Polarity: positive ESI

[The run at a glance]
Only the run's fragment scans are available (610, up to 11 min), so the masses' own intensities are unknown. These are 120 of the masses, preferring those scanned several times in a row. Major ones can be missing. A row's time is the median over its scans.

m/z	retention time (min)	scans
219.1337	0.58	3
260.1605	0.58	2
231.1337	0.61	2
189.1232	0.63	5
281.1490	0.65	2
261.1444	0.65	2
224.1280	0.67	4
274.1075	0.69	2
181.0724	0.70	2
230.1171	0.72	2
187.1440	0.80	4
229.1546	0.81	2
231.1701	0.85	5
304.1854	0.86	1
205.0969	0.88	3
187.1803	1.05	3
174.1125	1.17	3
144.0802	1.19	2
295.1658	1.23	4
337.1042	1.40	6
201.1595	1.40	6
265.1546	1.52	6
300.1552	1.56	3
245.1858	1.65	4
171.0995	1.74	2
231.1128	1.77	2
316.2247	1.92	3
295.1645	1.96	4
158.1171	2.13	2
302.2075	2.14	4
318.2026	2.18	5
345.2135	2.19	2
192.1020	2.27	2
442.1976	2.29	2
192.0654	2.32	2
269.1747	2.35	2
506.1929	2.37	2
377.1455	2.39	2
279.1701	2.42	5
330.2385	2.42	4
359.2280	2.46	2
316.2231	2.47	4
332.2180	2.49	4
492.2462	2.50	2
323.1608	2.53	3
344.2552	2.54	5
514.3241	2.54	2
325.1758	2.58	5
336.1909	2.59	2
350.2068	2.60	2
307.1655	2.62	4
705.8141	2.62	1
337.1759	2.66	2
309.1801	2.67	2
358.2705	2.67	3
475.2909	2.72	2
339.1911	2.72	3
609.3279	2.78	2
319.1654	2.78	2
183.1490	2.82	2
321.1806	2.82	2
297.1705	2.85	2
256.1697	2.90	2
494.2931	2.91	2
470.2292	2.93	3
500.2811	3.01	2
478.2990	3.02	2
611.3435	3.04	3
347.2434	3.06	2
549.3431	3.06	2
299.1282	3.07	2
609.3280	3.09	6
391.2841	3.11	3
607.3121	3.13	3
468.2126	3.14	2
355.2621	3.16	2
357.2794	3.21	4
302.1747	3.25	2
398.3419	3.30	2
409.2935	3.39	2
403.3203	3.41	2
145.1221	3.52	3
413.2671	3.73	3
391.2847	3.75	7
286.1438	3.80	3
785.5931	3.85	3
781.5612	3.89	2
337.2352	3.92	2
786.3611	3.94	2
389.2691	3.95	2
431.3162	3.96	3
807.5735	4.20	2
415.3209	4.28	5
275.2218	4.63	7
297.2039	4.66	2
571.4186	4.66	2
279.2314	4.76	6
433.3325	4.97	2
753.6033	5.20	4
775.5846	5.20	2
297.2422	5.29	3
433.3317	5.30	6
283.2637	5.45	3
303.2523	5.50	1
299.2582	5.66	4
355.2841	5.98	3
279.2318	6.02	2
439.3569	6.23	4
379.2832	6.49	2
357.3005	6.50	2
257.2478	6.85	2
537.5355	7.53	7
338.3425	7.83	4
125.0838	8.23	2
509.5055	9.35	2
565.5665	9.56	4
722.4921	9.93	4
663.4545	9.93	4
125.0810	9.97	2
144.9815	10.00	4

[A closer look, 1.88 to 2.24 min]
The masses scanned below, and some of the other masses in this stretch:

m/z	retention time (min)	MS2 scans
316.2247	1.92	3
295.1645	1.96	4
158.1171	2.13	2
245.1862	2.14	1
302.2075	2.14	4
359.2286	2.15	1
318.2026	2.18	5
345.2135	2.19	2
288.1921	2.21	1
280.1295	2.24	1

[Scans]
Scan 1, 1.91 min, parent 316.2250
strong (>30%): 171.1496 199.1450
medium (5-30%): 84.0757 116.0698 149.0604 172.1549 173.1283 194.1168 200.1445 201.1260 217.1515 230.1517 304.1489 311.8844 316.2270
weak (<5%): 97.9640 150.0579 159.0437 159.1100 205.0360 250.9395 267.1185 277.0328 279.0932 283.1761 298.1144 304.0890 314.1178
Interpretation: Ion C15H30N3O4+, likely [M+H]+ of C15H29N3O4; structure open. Estimated probability 0.94.
Possible structures for C15H29N3O4 [M+H]+ (probability): CC(C)C(N)C(=O)NC(C(=O)NC(C(=O)O)C(C)C)C(C)C 0.46 | something else 0.54
Peak formulas, by exact mass: 116.0698 C5H10NO2+ | 149.0604 C9H9O2+ | 159.0437 C10H7O2+ | 171.1496 C9H19N2O+ | 173.1283 C8H17N2O2+ | 199.1450 C10H19N2O2+ | 200.1445 C14H18N+

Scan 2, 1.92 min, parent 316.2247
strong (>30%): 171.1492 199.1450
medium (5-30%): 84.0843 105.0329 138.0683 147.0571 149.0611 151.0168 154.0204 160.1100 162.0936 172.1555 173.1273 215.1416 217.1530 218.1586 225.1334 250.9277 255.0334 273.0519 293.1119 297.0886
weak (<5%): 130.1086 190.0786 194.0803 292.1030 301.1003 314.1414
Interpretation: Tentatively CC(C)C(N)C(=O)NC(C(=O)NC(C(=O)O)C(C)C)C(C)C or a related isomer (C15H29N3O4, [M+H]+). A better scan would help confirm this. Estimated probability 0.51.
Peak formulas, by exact mass: 105.0329 C7H5O+ | 171.1492 C9H19N2O+ | 173.1273 C8H17N2O2+ | 199.1450 C10H19N2O2+ | 217.1530 C10H21N2O3+ loss of C5H9NO

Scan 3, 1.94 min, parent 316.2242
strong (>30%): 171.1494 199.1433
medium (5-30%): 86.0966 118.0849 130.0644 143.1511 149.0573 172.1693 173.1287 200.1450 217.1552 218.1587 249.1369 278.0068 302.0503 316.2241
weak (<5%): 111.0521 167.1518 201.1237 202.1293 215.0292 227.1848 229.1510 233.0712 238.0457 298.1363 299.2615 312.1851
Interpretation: Ion formula probably C15H30N3O4+. Estimated probability 0.58.
Possible structures for C15H29N3O4 [M+H]+ (probability): CC(C)C(N)C(=O)NC(C(=O)NC(C(=O)O)C(C)C)C(C)C 0.39 | something else 0.61
Peak formulas, by exact mass: 86.0966 C5H12N+ | 130.0644 C9H8N+ | 149.0573 C7H7N3O+• | 171.1494 C9H19N2O+ | 172.1693 C10H22NO+ | 173.1287 C8H17N2O2+ | 199.1433 C10H19N2O2+ | 217.1552 C10H21N2O3+ loss of C5H9NO | 316.2241 C15H30N3O4+ (precursor)

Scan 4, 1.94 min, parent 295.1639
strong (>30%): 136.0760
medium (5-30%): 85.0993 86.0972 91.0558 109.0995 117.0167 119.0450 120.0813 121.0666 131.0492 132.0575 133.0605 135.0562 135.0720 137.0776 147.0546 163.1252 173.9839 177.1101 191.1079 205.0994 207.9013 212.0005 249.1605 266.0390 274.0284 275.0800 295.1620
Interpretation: Tentatively H-Tyr-Leu-OH, CC(C)CC(NC(=O)C(N)Cc1ccc(O)cc1)C(=O)O or a related isomer (C15H22N2O4, [M+H]+). A better scan would help confirm this. Estimated probability 0.55.
Peak formulas, by exact mass: 86.0972 C5H12N+ | 119.0450 C3H7N2O3+ | 120.0813 C8H10N+ | 131.0492 C9H7O+ | 133.0605 C4H9N2O3+ | 135.0562 C7H7N2O+ | 136.0760 C8H10NO+ | 147.0546 C8H7N2O+ | 249.1605 C14H21N2O2+ loss of CH2O2 | 295.1620 C15H23N2O4+ (precursor)

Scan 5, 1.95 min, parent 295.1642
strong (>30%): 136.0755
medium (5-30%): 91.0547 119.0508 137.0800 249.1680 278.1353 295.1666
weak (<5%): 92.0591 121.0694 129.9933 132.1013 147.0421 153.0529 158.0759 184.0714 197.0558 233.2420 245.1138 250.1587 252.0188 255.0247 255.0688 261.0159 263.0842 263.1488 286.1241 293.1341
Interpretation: Tentatively H-Tyr-Leu-OH, CC(C)CC(NC(=O)C(N)Cc1ccc(O)cc1)C(=O)O or a related isomer (C15H22N2O4, [M+H]+). Estimated probability 0.55. Class: Carboxylic acids and derivatives. A better scan would help confirm this.
Peak formulas, by exact mass: 91.0547 C7H7+ | 132.1013 C6H14NO2+ | 136.0755 C8H10NO+ | 295.1666 C15H23N2O4+ (precursor)

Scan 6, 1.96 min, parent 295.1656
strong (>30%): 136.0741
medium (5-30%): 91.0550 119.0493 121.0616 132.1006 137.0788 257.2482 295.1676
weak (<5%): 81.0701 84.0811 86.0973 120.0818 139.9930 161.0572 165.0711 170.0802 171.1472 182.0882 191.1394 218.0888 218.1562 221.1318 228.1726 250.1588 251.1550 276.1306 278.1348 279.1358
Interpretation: The ion is C15H23N2O4+. A better scan would help confirm this.

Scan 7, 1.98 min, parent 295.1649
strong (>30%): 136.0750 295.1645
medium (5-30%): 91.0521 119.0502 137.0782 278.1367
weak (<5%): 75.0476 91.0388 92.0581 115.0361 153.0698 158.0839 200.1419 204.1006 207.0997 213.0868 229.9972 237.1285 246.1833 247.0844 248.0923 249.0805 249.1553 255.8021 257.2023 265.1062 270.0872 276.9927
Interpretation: Tentatively H-Tyr-Leu-OH, CC(C)CC(NC(=O)C(N)Cc1ccc(O)cc1)C(=O)O or a related isomer (C15H22N2O4, [M+H]+). Estimated probability 0.55. Class: Carboxylic acids and derivatives. A better scan would help confirm this.
Peak formulas, by exact mass: 136.0750 C8H10NO+ | 278.1367 C15H20NO4+ loss of NH3 | 295.1645 C15H23N2O4+ (precursor)

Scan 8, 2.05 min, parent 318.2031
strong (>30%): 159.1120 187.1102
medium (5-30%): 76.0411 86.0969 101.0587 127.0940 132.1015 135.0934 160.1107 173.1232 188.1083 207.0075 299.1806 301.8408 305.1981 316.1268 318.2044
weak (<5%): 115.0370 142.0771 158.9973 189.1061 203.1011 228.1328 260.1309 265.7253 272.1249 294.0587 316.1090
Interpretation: Ion C14H28N3O5+, likely [M+H]+ of C14H27N3O5; structure open. A better scan would help confirm this. Estimated probability 0.75.
Possible structures for C14H27N3O5 [M+H]+ (probability): Ser-Ile-Val, CCC(C)C(NC(=O)C(N)CO)C(=O)NC(C(=O)O)C(C)C 0.26 | Ser-Leu-Val, CC(C)CC(NC(=O)C(N)CO)C(=O)NC(C(=O)O)C(C)C 0.13 | Leu-Ser-Val, CC(C)CC(N)C(=O)NC(CO)C(=O)NC(C(=O)O)C(C)C 0.05 | something else 0.56
Peak formulas, by exact mass: 86.0969 C5H12N+ | 101.0587 C5H9O2+ | 132.1015 C6H14NO2+ | 159.1120 C7H15N2O2+ | 160.1107 C11H14N+ | 203.1011 C8H15N2O4+ | 318.2044 C14H28N3O5+ (precursor)

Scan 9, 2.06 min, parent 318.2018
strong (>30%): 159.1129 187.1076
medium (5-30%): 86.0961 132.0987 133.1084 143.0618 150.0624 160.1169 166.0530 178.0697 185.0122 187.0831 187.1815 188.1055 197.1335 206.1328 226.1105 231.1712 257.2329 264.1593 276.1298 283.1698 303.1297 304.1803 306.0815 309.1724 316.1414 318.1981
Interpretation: Ion formula probably C14H28N3O5+. Estimated probability 0.55.
Possible structures for C14H27N3O5 [M+H]+ (probability): Ser-Val-Leu, CC(C)CC(NC(=O)C(NC(=O)C(N)CO)C(C)C)C(=O)O 0.22 | Ser-Val-Ile, CCC(C)C(NC(=O)C(NC(=O)C(N)CO)C(C)C)C(=O)O 0.10 | something else 0.68
Peak formulas, by exact mass: 86.0961 C5H12N+ | 159.1129 C7H15N2O2+ | 178.0697 C6H12NO5+ | 187.1076 C8H15N2O3+ | 187.1815 C10H23N2O+ | 188.1055 C12H14NO+ | 231.1712 C11H23N2O3+ loss of C3H5NO2 | 318.1981 C14H28N3O5+ (precursor)

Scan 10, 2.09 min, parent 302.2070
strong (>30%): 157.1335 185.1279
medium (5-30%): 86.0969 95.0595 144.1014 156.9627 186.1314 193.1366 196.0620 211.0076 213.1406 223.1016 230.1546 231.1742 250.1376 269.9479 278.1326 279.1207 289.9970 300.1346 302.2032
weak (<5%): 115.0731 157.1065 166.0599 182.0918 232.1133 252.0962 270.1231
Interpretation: Ion C14H28N3O4+, likely [M+H]+ of C14H27N3O4; structure open. Estimated probability 0.76.
Possible structures for C14H27N3O4 [M+H]+ (probability): Ile-Ala-Val, CCC(C)C(N)C(=O)NC(C)C(=O)NC(C(=O)O)C(C)C 0.12 | Ala-Leu-Val, CC(C)CC(NC(=O)C(C)N)C(=O)NC(C(=O)O)C(C)C 0.08 | Ala-Ile-Val, CCC(C)C(NC(=O)C(C)N)C(=O)NC(C(=O)O)C(C)C 0.05 | CNCC(=O)NC(CC(C)C)C(=O)NC(C(=O)O)C(C)C (in silico) 0.04 | CCC(C)C(NC(=O)CNC)C(=O)NC(C(=O)O)C(C)C (in silico) 0.03 | something else 0.68
Peak formulas, by exact mass: 86.0969 C5H12N+ | 95.0595 C5H7N2+ | 144.1014 C7H14NO2+ | 157.1335 C8H17N2O+ | 166.0599 C7H8N3O2+ | 185.1279 C9H17N2O2+

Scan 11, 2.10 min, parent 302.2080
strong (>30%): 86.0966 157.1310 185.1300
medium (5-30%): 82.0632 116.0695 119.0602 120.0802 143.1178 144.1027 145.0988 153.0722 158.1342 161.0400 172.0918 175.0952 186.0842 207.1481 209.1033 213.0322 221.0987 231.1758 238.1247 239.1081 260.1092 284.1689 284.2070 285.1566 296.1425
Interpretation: Ion formula probably C14H28N3O4+. A better scan would help confirm this.

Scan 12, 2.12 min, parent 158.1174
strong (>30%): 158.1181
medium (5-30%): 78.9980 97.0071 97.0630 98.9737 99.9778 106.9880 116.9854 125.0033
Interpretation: Ion formula probably C8H16NO2+. A better scan would help confirm this.

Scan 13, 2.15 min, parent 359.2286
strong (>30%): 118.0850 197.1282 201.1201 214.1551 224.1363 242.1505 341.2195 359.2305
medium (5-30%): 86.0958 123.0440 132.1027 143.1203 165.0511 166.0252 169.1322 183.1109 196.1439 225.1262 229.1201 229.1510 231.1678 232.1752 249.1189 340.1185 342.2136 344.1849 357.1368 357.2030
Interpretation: Ion formula probably C16H31N4O5+. Estimated probability 0.80.
Peak formulas, by exact mass: 86.0958 C5H12N+ | 123.0440 C7H7O2+ | 132.1027 C6H14NO2+ | 165.0511 C4H9N2O5+ | 166.0252 C6H4N3O3+ | 169.1322 C9H17N2O+ | 196.1439 C10H18N3O+ | 197.1282 C10H17N2O2+ | 214.1551 C10H20N3O2+ | 225.1262 C14H15N3+• | 229.1201 C13H15N3O+• | 242.1505 C11H20N3O3+ | 249.1189 C8H17N4O5+ | 341.2195 C16H29N4O4+ loss of H2O | 359.2305 C16H31N4O5+ (precursor)

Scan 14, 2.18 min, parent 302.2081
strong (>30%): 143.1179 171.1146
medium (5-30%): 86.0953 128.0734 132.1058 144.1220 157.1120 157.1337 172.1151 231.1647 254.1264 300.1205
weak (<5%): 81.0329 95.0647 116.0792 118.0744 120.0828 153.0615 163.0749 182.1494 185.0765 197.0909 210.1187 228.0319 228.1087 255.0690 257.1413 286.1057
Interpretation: Ion C14H28N3O4+, likely [M+H]+ of C14H27N3O4; structure open. A better scan would help confirm this. Estimated probability 0.87.
Possible structures for C14H27N3O4 [M+H]+ (probability): Ala-Leu-Val, CC(C)CC(NC(=O)C(C)N)C(=O)NC(C(=O)O)C(C)C 0.15 | Ala-Ile-Val, CCC(C)C(NC(=O)C(C)N)C(=O)NC(C(=O)O)C(C)C 0.08 | Ala-Val-Leu, CC(C)CC(NC(=O)C(NC(=O)C(C)N)C(C)C)C(=O)O 0.03 | something else 0.74
Peak formulas, by exact mass: 81.0329 C5H5O+ | 86.0953 C5H12N+ | 143.1179 C7H15N2O+ | 157.1337 C8H17N2O+ | 163.0749 C10H11O2+

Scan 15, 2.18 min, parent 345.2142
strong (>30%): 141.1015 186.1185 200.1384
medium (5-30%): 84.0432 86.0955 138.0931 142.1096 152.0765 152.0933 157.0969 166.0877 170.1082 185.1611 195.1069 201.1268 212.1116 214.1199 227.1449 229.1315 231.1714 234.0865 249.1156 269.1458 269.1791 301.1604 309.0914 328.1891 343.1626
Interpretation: Ion formula probably C15H29N4O5+. A better scan would help confirm this.

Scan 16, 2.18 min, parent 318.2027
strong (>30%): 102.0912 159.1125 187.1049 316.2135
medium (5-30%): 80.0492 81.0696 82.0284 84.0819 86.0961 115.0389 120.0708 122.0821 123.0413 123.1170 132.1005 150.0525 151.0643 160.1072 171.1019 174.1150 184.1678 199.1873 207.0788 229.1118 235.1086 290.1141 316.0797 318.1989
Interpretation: Ion C14H28N3O5+, likely [M+H]+ of C14H27N3O5; structure open. A better scan would help confirm this. Estimated probability 0.76.
Possible structures for C14H27N3O5 [M+H]+ (probability): Ser-Ile-Val, CCC(C)C(NC(=O)C(N)CO)C(=O)NC(C(=O)O)C(C)C 0.26 | Ser-Leu-Val, CC(C)CC(NC(=O)C(N)CO)C(=O)NC(C(=O)O)C(C)C 0.13 | Leu-Ser-Val, CC(C)CC(N)C(=O)NC(CO)C(=O)NC(C(=O)O)C(C)C 0.05 | something else 0.56
Peak formulas, by exact mass: 80.0492 C5H6N+ | 81.0696 C6H9+ | 82.0284 C4H4NO+ | 86.0961 C5H12N+ | 102.0912 C5H12NO+ | 115.0389 C5H7O3+ | 122.0821 C4H12NO3+ | 123.1170 C9H15+ | 159.1125 C7H15N2O2+ | 160.1072 C6H14N3O2+ | 171.1019 C9H15O3+ | 318.1989 C14H28N3O5+ (precursor)

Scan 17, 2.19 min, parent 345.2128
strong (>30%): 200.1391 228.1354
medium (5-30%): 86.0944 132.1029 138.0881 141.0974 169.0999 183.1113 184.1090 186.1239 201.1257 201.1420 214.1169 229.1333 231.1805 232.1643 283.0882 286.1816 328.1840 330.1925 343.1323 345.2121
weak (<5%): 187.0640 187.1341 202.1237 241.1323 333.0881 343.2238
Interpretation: Ion formula probably C15H29N4O5+. Estimated probability 0.65.
Possible structures for C15H28N4O5 [M+H]+ (probability): Asn-Ile-Val, CCC(C)C(NC(=O)C(N)CC(N)=O)C(=O)NC(C(=O)O)C(C)C 0.19 | Leu-Asn-Val, CC(C)CC(N)C(=O)NC(CC(N)=O)C(=O)NC(C(=O)O)C(C)C 0.10 | Asn-Leu-Val, CC(C)CC(NC(=O)C(N)CC(N)=O)C(=O)NC(C(=O)O)C(C)C 0.06 | something else 0.65
Peak formulas, by exact mass: 138.0881 C3H12N3O3+ | 169.0999 C13H13+ | 183.1113 C9H15N2O2+ | 186.1239 C8H16N3O2+ | 200.1391 C9H18N3O2+ | 202.1237 C13H16NO+ | 214.1169 C9H16N3O3+ | 229.1333 C14H17N2O+ | 231.1805 C10H23N4O2+ | 232.1643 C10H22N3O3+ | 328.1840 C15H26N3O5+ loss of NH3 | 345.2121 C15H29N4O5+ (precursor)

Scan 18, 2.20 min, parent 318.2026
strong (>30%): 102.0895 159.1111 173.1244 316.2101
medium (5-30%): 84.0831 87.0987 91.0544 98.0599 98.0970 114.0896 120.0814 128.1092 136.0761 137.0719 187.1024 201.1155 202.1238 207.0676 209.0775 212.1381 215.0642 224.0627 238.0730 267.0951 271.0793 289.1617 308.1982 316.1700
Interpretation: The ion is C14H28N3O5+. A better scan would help confirm this. Some main peaks are unassigned, so the spectrum may be mixed.

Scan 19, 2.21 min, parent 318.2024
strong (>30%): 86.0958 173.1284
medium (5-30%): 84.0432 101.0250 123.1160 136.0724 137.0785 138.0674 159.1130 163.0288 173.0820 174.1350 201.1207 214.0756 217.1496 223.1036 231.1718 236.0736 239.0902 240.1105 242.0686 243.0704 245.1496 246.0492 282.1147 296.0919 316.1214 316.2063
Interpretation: Ion C14H28N3O5+, likely [M+H]+ of C14H27N3O5; structure open. Estimated probability 0.82.
Possible structures for C14H27N3O5 [M+H]+ (probability): Ser-Ile-Val, CCC(C)C(NC(=O)C(N)CO)C(=O)NC(C(=O)O)C(C)C 0.32 | Ser-Leu-Val, CC(C)CC(NC(=O)C(N)CO)C(=O)NC(C(=O)O)C(C)C 0.16 | Leu-Ser-Val, CC(C)CC(N)C(=O)NC(CO)C(=O)NC(C(=O)O)C(C)C 0.06 | something else 0.46
Peak formulas, by exact mass: 84.0432 C4H6NO+ | 86.0958 C5H12N+ | 123.1160 C9H15+ | 136.0724 C3H10N3O3+ | 159.1130 C7H15N2O2+ | 173.1284 C8H17N2O2+ | 240.1105 C11H16N2O4+• | 245.1496 C11H21N2O4+ loss of C3H7NO

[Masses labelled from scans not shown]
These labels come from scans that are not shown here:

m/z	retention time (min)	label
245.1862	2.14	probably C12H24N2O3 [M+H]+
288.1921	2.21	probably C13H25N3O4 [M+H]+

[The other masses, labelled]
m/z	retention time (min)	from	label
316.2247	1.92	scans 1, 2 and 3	tentatively CC(C)C(N)C(=O)NC(C(=O)NC(C(=O)O)C(C)C)C(C)C or an isomer, C15H29N3O4 [M+H]+
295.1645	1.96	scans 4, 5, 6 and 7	tentatively H-Tyr-Leu-OH or an isomer, C15H22N2O4 [M+H]+
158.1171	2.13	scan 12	tentatively C8H16NO2+
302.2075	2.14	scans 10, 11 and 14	probably C14H27N3O4 [M+H]+
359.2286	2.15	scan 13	tentatively C16H31N4O5+
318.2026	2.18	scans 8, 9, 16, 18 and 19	probably C14H27N3O5 [M+H]+
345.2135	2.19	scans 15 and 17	tentatively C15H29N4O5+
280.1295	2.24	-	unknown